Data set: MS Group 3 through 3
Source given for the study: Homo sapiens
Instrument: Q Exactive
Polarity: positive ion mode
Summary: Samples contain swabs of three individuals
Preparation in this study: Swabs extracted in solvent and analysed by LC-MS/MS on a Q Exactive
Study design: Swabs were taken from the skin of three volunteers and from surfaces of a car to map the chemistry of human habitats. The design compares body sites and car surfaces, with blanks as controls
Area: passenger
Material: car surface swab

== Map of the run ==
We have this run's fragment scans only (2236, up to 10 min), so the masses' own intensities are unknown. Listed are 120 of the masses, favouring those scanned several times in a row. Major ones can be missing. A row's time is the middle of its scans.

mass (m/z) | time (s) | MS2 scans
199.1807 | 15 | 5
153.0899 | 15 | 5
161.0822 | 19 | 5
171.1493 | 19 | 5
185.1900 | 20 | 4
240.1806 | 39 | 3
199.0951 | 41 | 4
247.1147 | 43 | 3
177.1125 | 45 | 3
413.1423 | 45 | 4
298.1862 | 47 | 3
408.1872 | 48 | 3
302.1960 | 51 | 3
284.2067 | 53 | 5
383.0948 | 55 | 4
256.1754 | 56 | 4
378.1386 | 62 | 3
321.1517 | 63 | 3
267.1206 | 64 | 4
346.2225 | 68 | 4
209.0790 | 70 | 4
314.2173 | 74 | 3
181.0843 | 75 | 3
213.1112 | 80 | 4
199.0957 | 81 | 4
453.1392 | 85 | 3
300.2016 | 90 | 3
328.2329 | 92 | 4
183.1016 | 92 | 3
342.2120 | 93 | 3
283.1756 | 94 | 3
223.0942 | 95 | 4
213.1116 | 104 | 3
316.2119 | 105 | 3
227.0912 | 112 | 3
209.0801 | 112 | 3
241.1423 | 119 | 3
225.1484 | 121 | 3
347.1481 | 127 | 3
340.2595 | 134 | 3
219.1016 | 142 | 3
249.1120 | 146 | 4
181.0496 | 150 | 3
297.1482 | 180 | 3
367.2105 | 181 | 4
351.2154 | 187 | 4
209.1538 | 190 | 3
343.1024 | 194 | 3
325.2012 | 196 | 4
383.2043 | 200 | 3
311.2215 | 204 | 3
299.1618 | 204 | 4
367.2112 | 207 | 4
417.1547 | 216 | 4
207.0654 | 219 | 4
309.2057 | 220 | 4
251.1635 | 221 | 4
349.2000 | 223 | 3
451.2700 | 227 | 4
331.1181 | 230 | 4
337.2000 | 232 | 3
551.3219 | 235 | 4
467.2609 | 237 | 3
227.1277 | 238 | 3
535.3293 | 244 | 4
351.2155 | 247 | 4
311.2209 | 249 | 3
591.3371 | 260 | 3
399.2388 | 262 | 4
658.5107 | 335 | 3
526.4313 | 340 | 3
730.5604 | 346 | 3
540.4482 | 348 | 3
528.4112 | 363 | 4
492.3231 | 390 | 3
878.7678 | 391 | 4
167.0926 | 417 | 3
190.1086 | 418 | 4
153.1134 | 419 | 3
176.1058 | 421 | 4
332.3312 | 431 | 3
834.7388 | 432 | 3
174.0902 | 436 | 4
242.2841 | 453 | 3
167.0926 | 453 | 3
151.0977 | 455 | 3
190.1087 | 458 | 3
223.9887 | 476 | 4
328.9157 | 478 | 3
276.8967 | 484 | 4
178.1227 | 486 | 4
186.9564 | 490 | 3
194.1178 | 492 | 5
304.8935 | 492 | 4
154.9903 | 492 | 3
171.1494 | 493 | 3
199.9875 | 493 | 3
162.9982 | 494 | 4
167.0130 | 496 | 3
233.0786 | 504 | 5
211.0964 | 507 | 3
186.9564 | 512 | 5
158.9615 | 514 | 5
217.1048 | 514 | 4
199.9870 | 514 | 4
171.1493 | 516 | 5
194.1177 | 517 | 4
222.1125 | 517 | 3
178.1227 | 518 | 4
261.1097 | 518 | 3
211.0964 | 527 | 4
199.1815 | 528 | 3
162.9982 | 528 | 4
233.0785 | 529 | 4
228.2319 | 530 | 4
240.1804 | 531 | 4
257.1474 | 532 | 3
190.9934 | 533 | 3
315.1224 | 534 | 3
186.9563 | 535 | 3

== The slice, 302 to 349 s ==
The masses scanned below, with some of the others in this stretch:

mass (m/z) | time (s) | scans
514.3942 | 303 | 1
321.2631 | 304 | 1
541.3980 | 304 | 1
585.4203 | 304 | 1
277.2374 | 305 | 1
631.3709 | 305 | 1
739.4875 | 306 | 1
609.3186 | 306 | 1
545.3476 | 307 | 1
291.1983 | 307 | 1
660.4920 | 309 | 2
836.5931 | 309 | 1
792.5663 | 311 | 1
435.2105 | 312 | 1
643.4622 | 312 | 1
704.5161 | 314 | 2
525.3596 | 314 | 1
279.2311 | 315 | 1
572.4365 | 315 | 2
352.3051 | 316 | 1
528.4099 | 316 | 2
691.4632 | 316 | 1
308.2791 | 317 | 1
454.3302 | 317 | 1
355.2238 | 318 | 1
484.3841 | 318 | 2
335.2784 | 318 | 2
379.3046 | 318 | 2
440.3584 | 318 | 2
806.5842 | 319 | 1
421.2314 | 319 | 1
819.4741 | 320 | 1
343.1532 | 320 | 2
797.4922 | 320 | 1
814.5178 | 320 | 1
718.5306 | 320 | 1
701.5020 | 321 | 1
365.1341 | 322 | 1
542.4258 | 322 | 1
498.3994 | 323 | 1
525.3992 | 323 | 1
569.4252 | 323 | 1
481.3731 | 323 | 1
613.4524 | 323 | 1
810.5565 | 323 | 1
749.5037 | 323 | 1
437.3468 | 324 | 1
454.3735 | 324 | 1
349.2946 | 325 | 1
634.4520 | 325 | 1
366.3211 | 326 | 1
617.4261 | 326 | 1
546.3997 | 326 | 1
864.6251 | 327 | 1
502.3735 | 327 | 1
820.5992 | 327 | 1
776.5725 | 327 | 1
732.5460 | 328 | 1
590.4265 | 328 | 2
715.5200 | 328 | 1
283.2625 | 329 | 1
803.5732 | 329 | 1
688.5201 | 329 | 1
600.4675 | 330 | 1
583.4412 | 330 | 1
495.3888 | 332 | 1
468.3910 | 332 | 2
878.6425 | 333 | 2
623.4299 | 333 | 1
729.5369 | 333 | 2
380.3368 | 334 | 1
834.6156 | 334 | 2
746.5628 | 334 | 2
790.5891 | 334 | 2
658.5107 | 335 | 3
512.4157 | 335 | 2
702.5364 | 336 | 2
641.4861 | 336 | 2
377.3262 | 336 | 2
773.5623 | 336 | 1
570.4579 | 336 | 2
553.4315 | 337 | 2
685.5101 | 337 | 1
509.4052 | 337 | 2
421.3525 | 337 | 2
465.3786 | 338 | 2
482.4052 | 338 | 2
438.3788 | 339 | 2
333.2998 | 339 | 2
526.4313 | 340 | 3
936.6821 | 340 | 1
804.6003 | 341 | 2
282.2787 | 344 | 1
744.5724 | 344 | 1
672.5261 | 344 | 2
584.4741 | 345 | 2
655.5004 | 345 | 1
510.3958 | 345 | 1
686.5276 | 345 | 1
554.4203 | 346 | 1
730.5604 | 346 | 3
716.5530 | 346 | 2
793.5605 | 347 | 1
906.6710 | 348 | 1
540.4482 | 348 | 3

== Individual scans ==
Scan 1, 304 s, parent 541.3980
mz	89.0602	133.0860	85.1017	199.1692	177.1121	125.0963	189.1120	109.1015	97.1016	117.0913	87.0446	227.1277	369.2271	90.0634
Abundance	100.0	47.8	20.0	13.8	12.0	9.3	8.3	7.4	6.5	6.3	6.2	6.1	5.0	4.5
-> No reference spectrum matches. Formula: undetermined. Low-mass fragments fit 125.0963 C8H13O+, 109.1015 C8H13+, 97.1016 C7H13+, 89.0602 C4H9O2+, 85.1017 C6H13+.

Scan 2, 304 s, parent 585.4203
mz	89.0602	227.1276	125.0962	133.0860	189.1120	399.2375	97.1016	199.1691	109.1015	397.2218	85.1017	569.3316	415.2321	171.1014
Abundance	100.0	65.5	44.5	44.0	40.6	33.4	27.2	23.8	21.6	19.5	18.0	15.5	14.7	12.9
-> Ion C29H61O11+, likely [M+H]+ of C29H60O11; structure open.
Ranked candidates for C29H60O11 [M+H]+:
CCCCCCCCCOCCOCCOCCOCCOCCOCCOCCOCCOCCOCCO 34%
not listed 66%

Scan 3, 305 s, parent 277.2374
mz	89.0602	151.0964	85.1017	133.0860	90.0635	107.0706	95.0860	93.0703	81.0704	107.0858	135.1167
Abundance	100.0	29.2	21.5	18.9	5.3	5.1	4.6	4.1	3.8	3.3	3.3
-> Tentatively 2-[2-(2-nonoxyethoxy)ethoxy]ethanol, CCCCCCCCCOCCOCCOCCO (C15H32O4, [M+H]+).
Ranked candidates for C15H32O4 [M+H]+:
2-[2-(2-nonoxyethoxy)ethoxy]ethanol, CCCCCCCCCOCCOCCOCCO 63%
not listed 37%

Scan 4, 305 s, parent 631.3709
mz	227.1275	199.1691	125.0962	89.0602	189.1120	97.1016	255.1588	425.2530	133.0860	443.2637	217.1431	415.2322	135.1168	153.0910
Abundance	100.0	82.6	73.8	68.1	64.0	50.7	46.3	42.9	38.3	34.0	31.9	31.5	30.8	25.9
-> Best ion formula, uncertain: C32H55O12+.

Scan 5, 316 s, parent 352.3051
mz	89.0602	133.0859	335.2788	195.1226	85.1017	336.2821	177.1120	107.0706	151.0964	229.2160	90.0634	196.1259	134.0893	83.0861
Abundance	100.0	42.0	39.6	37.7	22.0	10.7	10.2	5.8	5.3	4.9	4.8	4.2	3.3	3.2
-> Ion C18H42NO5+, likely [M+NH4]+ of C18H38O5; structure open. Class: Organooxygen compounds.
Ranked candidates for C18H38O5 [M+NH4]+:
2-[2-[2-(2-decoxyethoxy)ethoxy]ethoxy]ethanol, CCCCCCCCCCOCCOCCOCCOCCO 37%
2-[2-[2-[2-(8-methylnonoxy)ethoxy]ethoxy]ethoxy]ethanol, CC(C)CCCCCCCOCCOCCOCCOCCO 5%
not listed 58%

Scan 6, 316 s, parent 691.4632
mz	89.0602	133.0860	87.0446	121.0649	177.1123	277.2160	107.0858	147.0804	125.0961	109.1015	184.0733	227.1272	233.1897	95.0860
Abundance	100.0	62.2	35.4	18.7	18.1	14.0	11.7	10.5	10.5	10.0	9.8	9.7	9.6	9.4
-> Ion C36H67O12+, likely [M+H]+ of C36H66O12; structure open.
Ranked candidates for C36H66O12 [M+H]+:
CCCCCCCCc1ccc(OCCOCCOCCOCCOCCOCCOCCOCCOCCOCCOCCO)cc1 22%
Octoxynol-11, CC(C)(C)CC(C)(C)c1ccc(OCCOCCOCCOCCOCCOCCOCCOCCOCCOCCOCCO)cc1 16%
not listed 62%

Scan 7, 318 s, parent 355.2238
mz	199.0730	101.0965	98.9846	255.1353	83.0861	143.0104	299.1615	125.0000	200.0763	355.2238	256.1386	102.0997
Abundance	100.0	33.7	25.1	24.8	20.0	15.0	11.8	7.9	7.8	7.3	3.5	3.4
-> Ion C16H36O6P+, likely [M+H]+ of C16H35O6P; structure open. Class: Organic phosphoric acids and derivatives.
Ranked candidates for C16H35O6P [M+H]+:
CCCCOCCOP(=O)(OCCCC)OCCOCCCC (in silico) 22%
not listed 78%

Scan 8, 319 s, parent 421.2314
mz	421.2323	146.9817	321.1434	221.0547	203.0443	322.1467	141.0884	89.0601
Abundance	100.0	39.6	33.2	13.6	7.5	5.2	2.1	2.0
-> Composition C18H39NaO7P+; not identified further. Class: Organic phosphoric acids and derivatives.

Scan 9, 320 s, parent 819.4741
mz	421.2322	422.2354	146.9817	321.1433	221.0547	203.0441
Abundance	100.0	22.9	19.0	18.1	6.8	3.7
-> Composition C36H78NaO14P2+; not identified further. Class: Organic phosphoric acids and derivatives.

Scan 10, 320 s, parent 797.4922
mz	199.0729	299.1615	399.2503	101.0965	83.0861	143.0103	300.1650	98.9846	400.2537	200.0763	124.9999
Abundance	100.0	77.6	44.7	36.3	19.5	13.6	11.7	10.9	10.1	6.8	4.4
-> Composition C36H79O14P2+; not identified further. Class: Organic phosphoric acids and derivatives.

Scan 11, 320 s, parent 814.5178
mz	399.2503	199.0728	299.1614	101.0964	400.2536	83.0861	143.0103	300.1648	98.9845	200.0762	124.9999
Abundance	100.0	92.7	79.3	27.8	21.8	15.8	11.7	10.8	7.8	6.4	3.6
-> Likely Tri(butoxyethyl)phosphate, CCCCOCCOP(=O)(OCCOCCCC)OCCOCCCC (C18H39O7P, [2M+NH4]+). This ion alone may not settle the call.

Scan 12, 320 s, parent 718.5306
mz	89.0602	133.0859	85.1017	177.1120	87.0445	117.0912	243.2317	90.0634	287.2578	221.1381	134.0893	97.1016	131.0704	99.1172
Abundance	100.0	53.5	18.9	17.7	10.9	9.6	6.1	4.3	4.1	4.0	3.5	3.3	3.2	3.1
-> Ion C35H76NO13+, likely [M+NH4]+ of C35H72O13; structure open. Class: Organooxygen compounds.
Ranked candidates for C35H72O13 [M+NH4]+:
CCCCCCCCCCCOCCOCCOCCOCCOCCOCCOCCOCCOCCOCCOCCOCCO 48%
not listed 52%

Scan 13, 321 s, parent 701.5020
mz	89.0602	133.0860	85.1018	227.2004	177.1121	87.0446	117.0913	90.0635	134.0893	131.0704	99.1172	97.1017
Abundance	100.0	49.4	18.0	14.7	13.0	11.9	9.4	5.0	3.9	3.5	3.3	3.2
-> Appears at about the same time as scan 12, and the two masses fit one molecule, C35H72O13, as [M+NH4]+ there and [M+H]+ here. That would make the ion C35H73O13+.

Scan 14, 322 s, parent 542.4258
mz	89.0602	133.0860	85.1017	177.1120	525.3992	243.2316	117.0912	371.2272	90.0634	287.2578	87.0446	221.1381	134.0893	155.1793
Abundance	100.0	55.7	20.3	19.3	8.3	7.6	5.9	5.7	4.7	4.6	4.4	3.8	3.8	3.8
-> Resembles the [M+NH4]+ spectrum of Polidocanol (CCCCCCCCCCCCOCCOCCOCCOCCOCCOCCOCCOCCOCCO, m/z 600.4681); the precursor differs by -C3H6O. Formula C27H56O9, [M+NH4]+. The formula is firmer than the structure.

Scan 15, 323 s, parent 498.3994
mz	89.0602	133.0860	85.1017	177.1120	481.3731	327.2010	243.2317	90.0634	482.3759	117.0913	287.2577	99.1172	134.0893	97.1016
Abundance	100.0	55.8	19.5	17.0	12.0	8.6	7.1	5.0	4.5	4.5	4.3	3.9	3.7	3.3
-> [M+NH4]+ of C25H52O8; a weak lead is CCCCCCCCCCCOCCOCCOCCOCCOCCOCCOCCO or something close to it. Class: Organooxygen compounds.

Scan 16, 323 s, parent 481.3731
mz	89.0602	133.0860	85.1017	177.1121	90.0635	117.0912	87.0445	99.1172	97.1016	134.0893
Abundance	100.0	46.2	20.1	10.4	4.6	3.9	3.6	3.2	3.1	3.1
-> Elutes with scan 15, and together they fit one molecule, C25H52O8, as [M+NH4]+ there and [M+H]+ here. The ion is then C25H53O8+.

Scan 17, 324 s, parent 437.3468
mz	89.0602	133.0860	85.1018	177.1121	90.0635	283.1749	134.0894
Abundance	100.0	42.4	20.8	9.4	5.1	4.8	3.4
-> Ion C23H49O7+, likely [M+H]+ of C23H48O7; structure open. Class: Organooxygen compounds.
Ranked candidates for C23H48O7 [M+H]+:
CCCCCCCCCCCOCCOCCOCCOCCOCCOCCO 47%
not listed 53%

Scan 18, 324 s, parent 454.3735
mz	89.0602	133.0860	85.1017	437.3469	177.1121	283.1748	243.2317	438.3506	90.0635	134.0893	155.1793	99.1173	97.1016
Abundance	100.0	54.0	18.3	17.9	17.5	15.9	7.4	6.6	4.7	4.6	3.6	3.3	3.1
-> Elutes with scan 17, and together they fit one molecule, C23H48O7, as [M+H]+ there and [M+NH4]+ here. [M+NH4]+ of C23H48O7; a weak lead is CCCCCCCCCCCOCCOCCOCCOCCOCCOCCO or something close to it. Class: Organooxygen compounds.

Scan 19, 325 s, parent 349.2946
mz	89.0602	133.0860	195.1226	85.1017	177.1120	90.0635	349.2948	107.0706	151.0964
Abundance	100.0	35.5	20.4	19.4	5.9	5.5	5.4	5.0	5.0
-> Composition C19H41O5+; not identified further. Class: Organooxygen compounds.

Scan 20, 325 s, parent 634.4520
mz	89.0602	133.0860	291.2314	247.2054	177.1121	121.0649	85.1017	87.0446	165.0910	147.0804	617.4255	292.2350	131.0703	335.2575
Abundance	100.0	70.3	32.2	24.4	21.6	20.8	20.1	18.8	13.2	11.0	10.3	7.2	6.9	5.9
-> Level 2: Nonoxynol-9 | C33H60O10 | [M+NH4]+ | CCCCCCCCCc1ccc(OCCOCCOCCOCCOCCOCCOCCOCCOCCO)cc1. (Benzenoids / Phenol ethers)

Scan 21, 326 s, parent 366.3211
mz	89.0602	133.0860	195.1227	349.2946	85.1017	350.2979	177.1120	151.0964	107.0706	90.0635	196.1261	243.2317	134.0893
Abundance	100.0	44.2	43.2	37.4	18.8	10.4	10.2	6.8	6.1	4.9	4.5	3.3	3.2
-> Ion C19H44NO5+, likely [M+NH4]+ of C19H40O5; structure open. Class: Organooxygen compounds.
Ranked candidates for C19H40O5 [M+NH4]+:
2-[2-[2-(2-undecoxyethoxy)ethoxy]ethoxy]ethanol, CCCCCCCCCCCOCCOCCOCCOCCO 49%
not listed 51%

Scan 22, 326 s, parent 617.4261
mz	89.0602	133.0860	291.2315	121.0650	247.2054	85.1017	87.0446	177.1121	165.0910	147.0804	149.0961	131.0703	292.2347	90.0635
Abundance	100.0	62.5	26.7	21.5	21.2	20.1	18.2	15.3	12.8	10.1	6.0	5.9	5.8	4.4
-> Comes out with scan 20, and the two masses fit one molecule, C33H60O10, as [M+NH4]+ there and [M+H]+ here. [M+H]+ of C33H60O10: Nonoxynol-9, CCCCCCCCCc1ccc(OCCOCCOCCOCCOCCOCCOCCOCCOCCO)cc1, or an isomer much like it. Class: Phenol ethers.
Ranked candidates for C33H60O10 [M+H]+:
Nonoxynol-9, CCCCCCCCCc1ccc(OCCOCCOCCOCCOCCOCCOCCOCCOCCO)cc1 38%
CCC(C)CC(C)(CC)c1ccc(OCCOCCOCCOCCOCCOCCOCCOCCOCCO)cc1 13%
CCC(C)CCC(CC)c1ccc(OCCOCCOCCOCCOCCOCCOCCOCCOCCO)cc1 9%
CCCCCCC(C)(C)c1ccc(OCCOCCOCCOCCOCCOCCOCCOCCOCCO)cc1 6%
not listed 34%

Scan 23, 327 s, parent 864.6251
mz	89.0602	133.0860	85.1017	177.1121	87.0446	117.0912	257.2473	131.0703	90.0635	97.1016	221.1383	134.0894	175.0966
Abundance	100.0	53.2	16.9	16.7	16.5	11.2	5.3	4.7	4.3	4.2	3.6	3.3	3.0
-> Ion C42H90NO16+, likely [M+NH4]+ of C42H86O16; structure open. Class: Organooxygen compounds.

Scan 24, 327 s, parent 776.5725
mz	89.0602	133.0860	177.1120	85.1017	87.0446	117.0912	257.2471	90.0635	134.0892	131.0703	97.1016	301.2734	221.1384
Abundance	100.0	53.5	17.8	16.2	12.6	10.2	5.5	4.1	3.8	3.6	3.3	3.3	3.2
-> Ion C38H82NO14+, likely [M+NH4]+ of C38H78O14; structure open. Class: Organooxygen compounds.

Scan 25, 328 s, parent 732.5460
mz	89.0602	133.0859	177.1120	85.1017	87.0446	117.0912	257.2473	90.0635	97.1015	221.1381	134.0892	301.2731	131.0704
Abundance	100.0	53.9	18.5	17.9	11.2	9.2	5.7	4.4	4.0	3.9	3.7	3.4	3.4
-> [M+NH4]+ of C36H74O13; a weak lead is CCCCCCCCCCCCOCCOCCOCCOCCOCCOCCOCCOCCOCCOCCOCCOCCO or something close to it. Class: Organooxygen compounds.

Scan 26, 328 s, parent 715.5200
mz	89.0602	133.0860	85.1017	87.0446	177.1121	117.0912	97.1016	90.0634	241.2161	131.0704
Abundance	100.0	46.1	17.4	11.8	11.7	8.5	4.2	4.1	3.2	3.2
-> Appears at about the same time as scan 25, and the two masses fit one molecule, C36H74O13, as [M+NH4]+ there and [M+H]+ here. The ion is then C36H75O13+.

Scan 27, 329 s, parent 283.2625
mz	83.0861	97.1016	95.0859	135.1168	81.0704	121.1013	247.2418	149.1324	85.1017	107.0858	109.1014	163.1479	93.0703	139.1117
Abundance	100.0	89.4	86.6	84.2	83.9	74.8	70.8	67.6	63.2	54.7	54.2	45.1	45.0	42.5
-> Composition C18H35O2+; not identified further.

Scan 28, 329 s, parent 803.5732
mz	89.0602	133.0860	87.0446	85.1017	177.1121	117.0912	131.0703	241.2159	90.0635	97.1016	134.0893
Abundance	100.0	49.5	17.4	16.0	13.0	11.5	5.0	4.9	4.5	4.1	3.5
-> Composition C40H83O15+; not identified further. Class: Organooxygen compounds.

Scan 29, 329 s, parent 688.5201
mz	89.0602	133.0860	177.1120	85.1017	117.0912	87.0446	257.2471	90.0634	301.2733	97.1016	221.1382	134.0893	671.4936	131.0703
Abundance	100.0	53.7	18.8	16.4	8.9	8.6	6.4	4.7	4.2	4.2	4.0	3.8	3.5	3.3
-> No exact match. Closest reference: Polidocanol, CCCCCCCCCCCCOCCOCCOCCOCCOCCOCCOCCOCCOCCO ([M+NH4]+ 600.4681), shifted by +88.0524 (+C4H8O2). That gives C34H70O12 ([M+NH4]+). The formula is firmer than the structure.

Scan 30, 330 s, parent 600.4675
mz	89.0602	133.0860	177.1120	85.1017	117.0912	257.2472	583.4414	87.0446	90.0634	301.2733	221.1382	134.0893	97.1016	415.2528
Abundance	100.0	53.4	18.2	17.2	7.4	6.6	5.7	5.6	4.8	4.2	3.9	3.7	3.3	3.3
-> Ion C30H66NO10+, likely [M+NH4]+ of C30H62O10; structure open. Class: Organooxygen compounds.
Ranked candidates for C30H62O10 [M+NH4]+:
CCCCCCCCCCOCC(C)OCC(C)OCCOCCOCCOCCOCCOCCOCCO 51%
Polidocanol, CCCCCCCCCCCCOCCOCCOCCOCCOCCOCCOCCOCCOCCO 3%
not listed 46%

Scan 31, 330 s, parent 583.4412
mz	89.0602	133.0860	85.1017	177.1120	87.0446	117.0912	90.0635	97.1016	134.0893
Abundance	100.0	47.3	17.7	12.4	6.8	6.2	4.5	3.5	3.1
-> Elutes with scan 30, and the two masses fit one molecule, C30H62O10, as [M+NH4]+ there and [M+H]+ here. Likely Polidocanol, CCCCCCCCCCCCOCCOCCOCCOCCOCCOCCOCCOCCOCCO or a close isomer (C30H62O10, [M+H]+). Class: Organooxygen compounds.

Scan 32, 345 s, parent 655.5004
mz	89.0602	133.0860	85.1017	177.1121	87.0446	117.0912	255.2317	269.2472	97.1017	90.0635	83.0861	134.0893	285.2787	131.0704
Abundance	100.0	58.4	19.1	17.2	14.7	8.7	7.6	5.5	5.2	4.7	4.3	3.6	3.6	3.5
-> [M+H]+ of C34H70O11; a weak lead is CCCCCCCCCCCCCCOCCOCCOCCOCCOCCOCCOCCOCCOCCOCCO or something close to it. Class: Organooxygen compounds.

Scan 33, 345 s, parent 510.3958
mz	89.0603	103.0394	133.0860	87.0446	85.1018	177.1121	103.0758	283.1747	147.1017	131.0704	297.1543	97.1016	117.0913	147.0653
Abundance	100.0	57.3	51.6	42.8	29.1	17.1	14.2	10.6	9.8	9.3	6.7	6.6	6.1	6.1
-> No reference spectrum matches. Formula: undetermined. Low-mass fragments fit 103.0758 C5H11O2+, 103.0394 C4H7O3+, 89.0603 C4H9O2+, 87.0446 C4H7O2+, 85.1018 C6H13+.

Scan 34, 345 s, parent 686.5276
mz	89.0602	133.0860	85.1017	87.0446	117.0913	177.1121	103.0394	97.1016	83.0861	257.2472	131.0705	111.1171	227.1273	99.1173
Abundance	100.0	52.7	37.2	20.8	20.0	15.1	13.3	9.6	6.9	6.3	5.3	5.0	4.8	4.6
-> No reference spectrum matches. Formula: undetermined. Low-mass fragments fit 117.0913 C6H13O2+, 103.0394 C4H7O3+, 89.0602 C4H9O2+, 87.0446 C4H7O2+, 85.1017 C6H13+.

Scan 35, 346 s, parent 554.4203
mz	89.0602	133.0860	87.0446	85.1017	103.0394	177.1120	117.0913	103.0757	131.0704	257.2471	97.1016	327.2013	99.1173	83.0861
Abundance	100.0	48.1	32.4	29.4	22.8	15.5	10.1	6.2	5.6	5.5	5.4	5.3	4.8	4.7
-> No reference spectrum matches. Formula: undetermined. Low-mass fragments fit 117.0913 C6H13O2+, 103.0394 C4H7O3+, 89.0602 C4H9O2+, 87.0446 C4H7O2+, 85.1017 C6H13+.

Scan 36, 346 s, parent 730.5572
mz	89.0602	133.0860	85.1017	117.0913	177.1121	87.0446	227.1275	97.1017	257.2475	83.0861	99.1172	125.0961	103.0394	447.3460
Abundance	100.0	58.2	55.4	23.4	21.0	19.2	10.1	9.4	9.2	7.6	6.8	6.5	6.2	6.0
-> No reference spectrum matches. Formula: undetermined. Low-mass fragments fit 117.0913 C6H13O2+, 97.1017 C7H13+, 89.0602 C4H9O2+, 87.0446 C4H7O2+, 85.1017 C6H13+.

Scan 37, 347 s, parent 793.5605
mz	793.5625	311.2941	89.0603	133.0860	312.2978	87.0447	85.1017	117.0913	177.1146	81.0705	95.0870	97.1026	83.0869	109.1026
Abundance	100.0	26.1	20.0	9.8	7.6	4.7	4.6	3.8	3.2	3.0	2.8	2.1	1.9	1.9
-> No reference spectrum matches. Formula: undetermined. Low-mass fragments fit 117.0913 C6H13O2+, 89.0603 C4H9O2+, 87.0447 C4H7O2+, 85.1017 C6H13+, 81.0705 C6H9+.

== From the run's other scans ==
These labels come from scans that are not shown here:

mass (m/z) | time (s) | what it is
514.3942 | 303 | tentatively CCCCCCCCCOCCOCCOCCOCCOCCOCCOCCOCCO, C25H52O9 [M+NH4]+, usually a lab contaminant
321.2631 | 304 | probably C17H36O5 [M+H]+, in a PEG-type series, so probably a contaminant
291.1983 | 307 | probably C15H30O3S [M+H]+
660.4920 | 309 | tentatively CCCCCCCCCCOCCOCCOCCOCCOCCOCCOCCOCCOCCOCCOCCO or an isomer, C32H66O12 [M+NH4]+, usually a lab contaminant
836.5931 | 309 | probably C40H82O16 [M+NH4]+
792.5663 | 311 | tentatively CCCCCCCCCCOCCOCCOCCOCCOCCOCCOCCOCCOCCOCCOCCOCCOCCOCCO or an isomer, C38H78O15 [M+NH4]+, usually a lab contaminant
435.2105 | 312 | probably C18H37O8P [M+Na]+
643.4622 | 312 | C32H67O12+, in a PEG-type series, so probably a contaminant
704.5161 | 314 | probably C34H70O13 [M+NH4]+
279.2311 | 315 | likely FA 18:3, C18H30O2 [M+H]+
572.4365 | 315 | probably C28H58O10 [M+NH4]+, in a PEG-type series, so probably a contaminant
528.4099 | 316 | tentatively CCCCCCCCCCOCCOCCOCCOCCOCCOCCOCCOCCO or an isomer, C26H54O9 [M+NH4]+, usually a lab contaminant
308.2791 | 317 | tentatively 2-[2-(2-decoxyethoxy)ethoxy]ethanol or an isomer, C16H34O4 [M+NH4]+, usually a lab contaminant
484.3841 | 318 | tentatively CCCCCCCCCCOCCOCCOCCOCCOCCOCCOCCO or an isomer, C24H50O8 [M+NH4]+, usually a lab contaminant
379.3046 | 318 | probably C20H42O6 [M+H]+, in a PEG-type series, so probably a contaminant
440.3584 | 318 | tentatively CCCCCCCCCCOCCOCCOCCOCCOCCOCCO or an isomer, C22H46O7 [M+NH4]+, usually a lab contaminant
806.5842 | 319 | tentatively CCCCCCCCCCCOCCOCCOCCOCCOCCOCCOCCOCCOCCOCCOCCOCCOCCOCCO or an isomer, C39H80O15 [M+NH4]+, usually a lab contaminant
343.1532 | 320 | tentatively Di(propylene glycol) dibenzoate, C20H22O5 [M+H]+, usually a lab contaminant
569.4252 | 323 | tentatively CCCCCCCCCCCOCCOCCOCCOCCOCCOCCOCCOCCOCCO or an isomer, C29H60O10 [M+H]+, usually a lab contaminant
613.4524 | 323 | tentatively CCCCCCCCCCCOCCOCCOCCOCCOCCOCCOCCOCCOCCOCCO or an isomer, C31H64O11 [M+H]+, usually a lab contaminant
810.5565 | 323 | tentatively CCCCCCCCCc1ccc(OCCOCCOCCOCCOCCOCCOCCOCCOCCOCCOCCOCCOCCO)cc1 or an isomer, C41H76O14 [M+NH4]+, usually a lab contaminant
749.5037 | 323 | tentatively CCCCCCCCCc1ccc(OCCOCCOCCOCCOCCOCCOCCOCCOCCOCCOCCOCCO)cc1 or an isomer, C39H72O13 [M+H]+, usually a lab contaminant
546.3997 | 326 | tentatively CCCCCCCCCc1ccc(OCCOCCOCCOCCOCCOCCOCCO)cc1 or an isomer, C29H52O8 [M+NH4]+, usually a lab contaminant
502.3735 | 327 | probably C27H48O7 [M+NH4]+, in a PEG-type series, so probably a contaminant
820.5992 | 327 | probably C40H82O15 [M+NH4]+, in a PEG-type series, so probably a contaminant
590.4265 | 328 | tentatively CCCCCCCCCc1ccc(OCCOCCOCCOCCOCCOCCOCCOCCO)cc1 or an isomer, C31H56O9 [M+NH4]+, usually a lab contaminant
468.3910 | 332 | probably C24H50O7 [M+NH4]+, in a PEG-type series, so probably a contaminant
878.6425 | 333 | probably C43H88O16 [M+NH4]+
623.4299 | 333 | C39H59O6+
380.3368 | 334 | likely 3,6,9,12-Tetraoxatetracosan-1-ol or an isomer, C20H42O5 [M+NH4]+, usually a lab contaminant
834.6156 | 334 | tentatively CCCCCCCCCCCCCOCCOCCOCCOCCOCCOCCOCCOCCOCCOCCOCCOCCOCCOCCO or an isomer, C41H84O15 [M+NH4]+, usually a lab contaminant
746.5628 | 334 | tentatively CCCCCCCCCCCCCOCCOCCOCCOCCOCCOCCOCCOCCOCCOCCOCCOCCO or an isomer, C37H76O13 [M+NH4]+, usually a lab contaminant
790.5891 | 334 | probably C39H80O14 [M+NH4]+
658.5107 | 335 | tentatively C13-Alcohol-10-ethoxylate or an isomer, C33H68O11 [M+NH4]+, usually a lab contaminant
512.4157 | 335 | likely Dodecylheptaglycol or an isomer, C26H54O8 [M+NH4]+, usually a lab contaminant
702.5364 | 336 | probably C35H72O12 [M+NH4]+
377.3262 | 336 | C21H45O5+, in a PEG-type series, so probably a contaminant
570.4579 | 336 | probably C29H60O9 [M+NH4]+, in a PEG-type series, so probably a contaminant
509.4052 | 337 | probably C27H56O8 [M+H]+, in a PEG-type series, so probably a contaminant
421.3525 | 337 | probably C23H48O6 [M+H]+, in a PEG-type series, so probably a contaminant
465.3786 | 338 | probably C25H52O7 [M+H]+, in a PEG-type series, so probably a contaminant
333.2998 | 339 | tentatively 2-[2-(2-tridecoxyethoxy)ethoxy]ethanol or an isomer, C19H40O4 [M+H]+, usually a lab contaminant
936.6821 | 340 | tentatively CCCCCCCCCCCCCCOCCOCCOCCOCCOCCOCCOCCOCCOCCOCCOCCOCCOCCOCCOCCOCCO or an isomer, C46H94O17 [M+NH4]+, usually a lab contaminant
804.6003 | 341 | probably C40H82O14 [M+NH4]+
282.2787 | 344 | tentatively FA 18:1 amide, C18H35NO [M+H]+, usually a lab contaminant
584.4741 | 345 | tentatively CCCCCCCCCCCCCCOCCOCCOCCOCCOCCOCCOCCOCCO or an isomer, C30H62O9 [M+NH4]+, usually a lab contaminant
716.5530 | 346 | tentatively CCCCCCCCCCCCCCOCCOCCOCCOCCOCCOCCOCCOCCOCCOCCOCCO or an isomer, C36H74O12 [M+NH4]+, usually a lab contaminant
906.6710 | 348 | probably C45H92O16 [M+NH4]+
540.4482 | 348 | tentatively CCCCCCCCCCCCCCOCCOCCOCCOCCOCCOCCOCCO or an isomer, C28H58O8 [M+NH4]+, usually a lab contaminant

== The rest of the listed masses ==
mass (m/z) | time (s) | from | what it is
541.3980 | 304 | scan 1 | unknown
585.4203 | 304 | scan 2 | probably C29H60O11 [M+H]+
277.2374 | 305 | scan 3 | tentatively 2-[2-(2-nonoxyethoxy)ethoxy]ethanol, C15H32O4 [M+H]+, usually a lab contaminant
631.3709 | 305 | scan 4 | tentatively C32H55O12+
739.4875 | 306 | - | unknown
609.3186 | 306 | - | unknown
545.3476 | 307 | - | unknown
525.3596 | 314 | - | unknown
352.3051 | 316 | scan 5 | probably C18H38O5 [M+NH4]+, in a PEG-type series, so probably a contaminant
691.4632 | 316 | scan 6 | probably C36H66O12 [M+H]+
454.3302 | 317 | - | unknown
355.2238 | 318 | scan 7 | probably C16H35O6P [M+H]+
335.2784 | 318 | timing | probably [M+H]+ of the molecule that gives 352.3051 (C18H38O5), in a PEG-type series, so probably a contaminant
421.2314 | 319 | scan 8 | C18H39NaO7P+
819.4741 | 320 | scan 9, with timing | probably [2M+Na]+ of the molecule that gives 814.5178 (likely Tri(butoxyethyl)phosphate), usually a lab contaminant
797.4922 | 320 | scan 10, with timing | probably [2M+H]+ of the molecule that gives 814.5178 (likely Tri(butoxyethyl)phosphate), usually a lab contaminant
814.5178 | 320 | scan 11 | likely Tri(butoxyethyl)phosphate, C18H39O7P [2M+NH4]+, usually a lab contaminant
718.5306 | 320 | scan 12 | probably C35H72O13 [M+NH4]+, in a PEG-type series, so probably a contaminant
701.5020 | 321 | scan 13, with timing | probably [M+H]+ of the molecule that gives 718.5306 (C35H72O13), in a PEG-type series, so probably a contaminant
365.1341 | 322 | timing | probably [M+Na]+ of the molecule that gives 343.1532 (tentatively Di(propylene glycol) dibenzoate), usually a lab contaminant
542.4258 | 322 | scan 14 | probably C27H56O9 [M+NH4]+, in a PEG-type series, so probably a contaminant
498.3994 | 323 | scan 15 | tentatively CCCCCCCCCCCOCCOCCOCCOCCOCCOCCOCCO or an isomer, C25H52O8 [M+NH4]+, usually a lab contaminant
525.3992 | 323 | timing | probably [M+H]+ of the molecule that gives 542.4258 (C27H56O9), in a PEG-type series, so probably a contaminant
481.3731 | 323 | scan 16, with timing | probably [M+H]+ of the molecule that gives 498.3994 (tentatively CCCCCCCCCCCOCCOCCOCCOCCOCCOCCOCCO or an isomer), usually a lab contaminant
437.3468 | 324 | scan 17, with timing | probably [M+H]+ of the molecule that gives 454.3735 (tentatively CCCCCCCCCCCOCCOCCOCCOCCOCCOCCO or an isomer), usually a lab contaminant
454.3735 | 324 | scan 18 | tentatively CCCCCCCCCCCOCCOCCOCCOCCOCCOCCO or an isomer, C23H48O7 [M+NH4]+, usually a lab contaminant
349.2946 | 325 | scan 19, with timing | probably [M+H]+ of the molecule that gives 366.3211 (C19H40O5), in a PEG-type series, so probably a contaminant
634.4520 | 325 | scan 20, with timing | probably [M+NH4]+ of the molecule that gives 617.4261 (Nonoxynol-9 or an isomer), usually a lab contaminant
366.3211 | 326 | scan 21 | probably C19H40O5 [M+NH4]+, in a PEG-type series, so probably a contaminant
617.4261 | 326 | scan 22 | Nonoxynol-9 or an isomer, C33H60O10 [M+H]+, usually a lab contaminant
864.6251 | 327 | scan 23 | probably C42H86O16 [M+NH4]+, in a PEG-type series, so probably a contaminant
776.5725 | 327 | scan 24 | probably C38H78O14 [M+NH4]+, in a PEG-type series, so probably a contaminant
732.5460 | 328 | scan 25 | tentatively CCCCCCCCCCCCOCCOCCOCCOCCOCCOCCOCCOCCOCCOCCOCCOCCO or an isomer, C36H74O13 [M+NH4]+, usually a lab contaminant
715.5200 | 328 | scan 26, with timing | probably [M+H]+ of the molecule that gives 732.5460 (C36H74O13), usually a lab contaminant
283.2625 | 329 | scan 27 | C18H35O2+
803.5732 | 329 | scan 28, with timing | probably [M+H]+ of the molecule that gives 820.5992 (C40H82O15), in a PEG-type series, so probably a contaminant
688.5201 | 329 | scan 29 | probably C34H70O12 [M+NH4]+, in a PEG-type series, so probably a contaminant
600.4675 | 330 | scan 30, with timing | probably [M+NH4]+ of the molecule that gives 583.4412 (likely Polidocanol or an isomer), usually a lab contaminant
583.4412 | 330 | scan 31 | likely Polidocanol or an isomer, C30H62O10 [M+H]+, usually a lab contaminant
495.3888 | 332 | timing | probably [M+H]+ of the molecule that gives 512.4157 (likely Dodecylheptaglycol or an isomer), usually a lab contaminant
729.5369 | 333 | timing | probably [M+H]+ of the molecule that gives 746.5628 (C37H76O13), usually a lab contaminant
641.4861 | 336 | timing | probably [M+H]+ of the molecule that gives 658.5107 (tentatively C13-Alcohol-10-ethoxylate or an isomer), usually a lab contaminant
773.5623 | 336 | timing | probably [M+H]+ of the molecule that gives 790.5891 (C39H80O14)
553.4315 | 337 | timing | probably [M+H]+ of the molecule that gives 570.4579 (C29H60O9), in a PEG-type series, so probably a contaminant
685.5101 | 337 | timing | probably [M+H]+ of the molecule that gives 702.5364 (C35H72O12)
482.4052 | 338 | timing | probably [M+NH4]+ of the molecule that gives 465.3786 (C25H52O7), in a PEG-type series, so probably a contaminant
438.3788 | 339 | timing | probably [M+NH4]+ of the molecule that gives 421.3525 (C23H48O6), in a PEG-type series, so probably a contaminant
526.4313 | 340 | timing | probably [M+NH4]+ of the molecule that gives 509.4052 (C27H56O8), in a PEG-type series, so probably a contaminant
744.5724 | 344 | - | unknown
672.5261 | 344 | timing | probably [M+NH4]+ of the molecule that gives 655.5004 (C34H70O11), usually a lab contaminant
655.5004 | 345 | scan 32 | tentatively CCCCCCCCCCCCCCOCCOCCOCCOCCOCCOCCOCCOCCOCCOCCO or an isomer, C34H70O11 [M+H]+, usually a lab contaminant
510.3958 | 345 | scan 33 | unknown
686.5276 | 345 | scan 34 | unknown
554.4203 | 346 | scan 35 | unknown
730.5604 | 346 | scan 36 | unknown
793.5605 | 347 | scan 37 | unknown

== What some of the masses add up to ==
- At 316 s, 2 masses probably come from one molecule, C18H38O5, in a PEG-type series, so probably a contaminant: 352.3051 [M+NH4]+ and 335.2784 [M+H]+.
- At 320 s, 2 masses probably come from one molecule, tentatively Di(propylene glycol) dibenzoate (C20H22O5), usually a lab contaminant: 343.1532 [M+H]+ and 365.1341 [M+Na]+.
- At 320 s, 3 masses probably come from one molecule, likely Tri(butoxyethyl)phosphate (C18H39O7P), usually a lab contaminant: 814.5178 [2M+NH4]+, 797.4922 [2M+H]+ and 819.4741 [2M+Na]+.
- At 320 s, 2 masses probably come from one molecule, C35H72O13, in a PEG-type series, so probably a contaminant: 718.5306 [M+NH4]+ and 701.5020 [M+H]+.
- At 322 s, 2 masses probably come from one molecule, C27H56O9, in a PEG-type series, so probably a contaminant: 542.4258 [M+NH4]+ and 525.3992 [M+H]+.
- At 323 s, 2 masses probably come from one molecule, tentatively CCCCCCCCCCCOCCOCCOCCOCCOCCOCCOCCO or an isomer (C25H52O8), usually a lab contaminant: 498.3994 [M+NH4]+ and 481.3731 [M+H]+.
- At 324 s, 2 masses probably come from one molecule, tentatively CCCCCCCCCCCOCCOCCOCCOCCOCCOCCO or an isomer (C23H48O7), usually a lab contaminant: 454.3735 [M+NH4]+ and 437.3468 [M+H]+.
- At 326 s, 2 masses probably come from one molecule, C19H40O5, in a PEG-type series, so probably a contaminant: 366.3211 [M+NH4]+ and 349.2946 [M+H]+.
- At 326 s, 2 masses probably come from one molecule, Nonoxynol-9 or an isomer (C33H60O10), usually a lab contaminant: 617.4261 [M+H]+ and 634.4520 [M+NH4]+.
- At 327 s, 2 masses probably come from one molecule, C40H82O15, in a PEG-type series, so probably a contaminant: 820.5992 [M+NH4]+ and 803.5732 [M+H]+.
- At 328 s, 2 masses probably come from one molecule, tentatively CCCCCCCCCCCCOCCOCCOCCOCCOCCOCCOCCOCCOCCOCCOCCOCCO or an isomer (C36H74O13), usually a lab contaminant: 732.5460 [M+NH4]+ and 715.5200 [M+H]+.
- At 330 s, 2 masses probably come from one molecule, likely Polidocanol or an isomer (C30H62O10), usually a lab contaminant: 583.4412 [M+H]+ and 600.4675 [M+NH4]+.
- At 334 s, 2 masses probably come from one molecule, tentatively CCCCCCCCCCCCCOCCOCCOCCOCCOCCOCCOCCOCCOCCOCCOCCOCCO or an isomer (C37H76O13), usually a lab contaminant: 746.5628 [M+NH4]+ and 729.5369 [M+H]+.
- At 334 s, 2 masses probably come from one molecule, C39H80O14: 790.5891 [M+NH4]+ and 773.5623 [M+H]+.
- At 335 s, 2 masses probably come from one molecule, tentatively C13-Alcohol-10-ethoxylate or an isomer (C33H68O11), usually a lab contaminant: 658.5107 [M+NH4]+ and 641.4861 [M+H]+.
- At 335 s, 2 masses probably come from one molecule, likely Dodecylheptaglycol or an isomer (C26H54O8), usually a lab contaminant: 512.4157 [M+NH4]+ and 495.3888 [M+H]+.
- At 336 s, 2 masses probably come from one molecule, C35H72O12: 702.5364 [M+NH4]+ and 685.5101 [M+H]+.
- At 336 s, 2 masses probably come from one molecule, C29H60O9, in a PEG-type series, so probably a contaminant: 570.4579 [M+NH4]+ and 553.4315 [M+H]+.
- At 337 s, 2 masses probably come from one molecule, C27H56O8, in a PEG-type series, so probably a contaminant: 509.4052 [M+H]+ and 526.4313 [M+NH4]+.
- At 337 s, 2 masses probably come from one molecule, C23H48O6, in a PEG-type series, so probably a contaminant: 421.3525 [M+H]+ and 438.3788 [M+NH4]+.
- At 338 s, 2 masses probably come from one molecule, C25H52O7, in a PEG-type series, so probably a contaminant: 465.3786 [M+H]+ and 482.4052 [M+NH4]+.
- At 345 s, 2 masses probably come from one molecule, tentatively CCCCCCCCCCCCCCOCCOCCOCCOCCOCCOCCOCCOCCOCCOCCO or an isomer (C34H70O11), usually a lab contaminant: 655.5004 [M+H]+ and 672.5261 [M+NH4]+.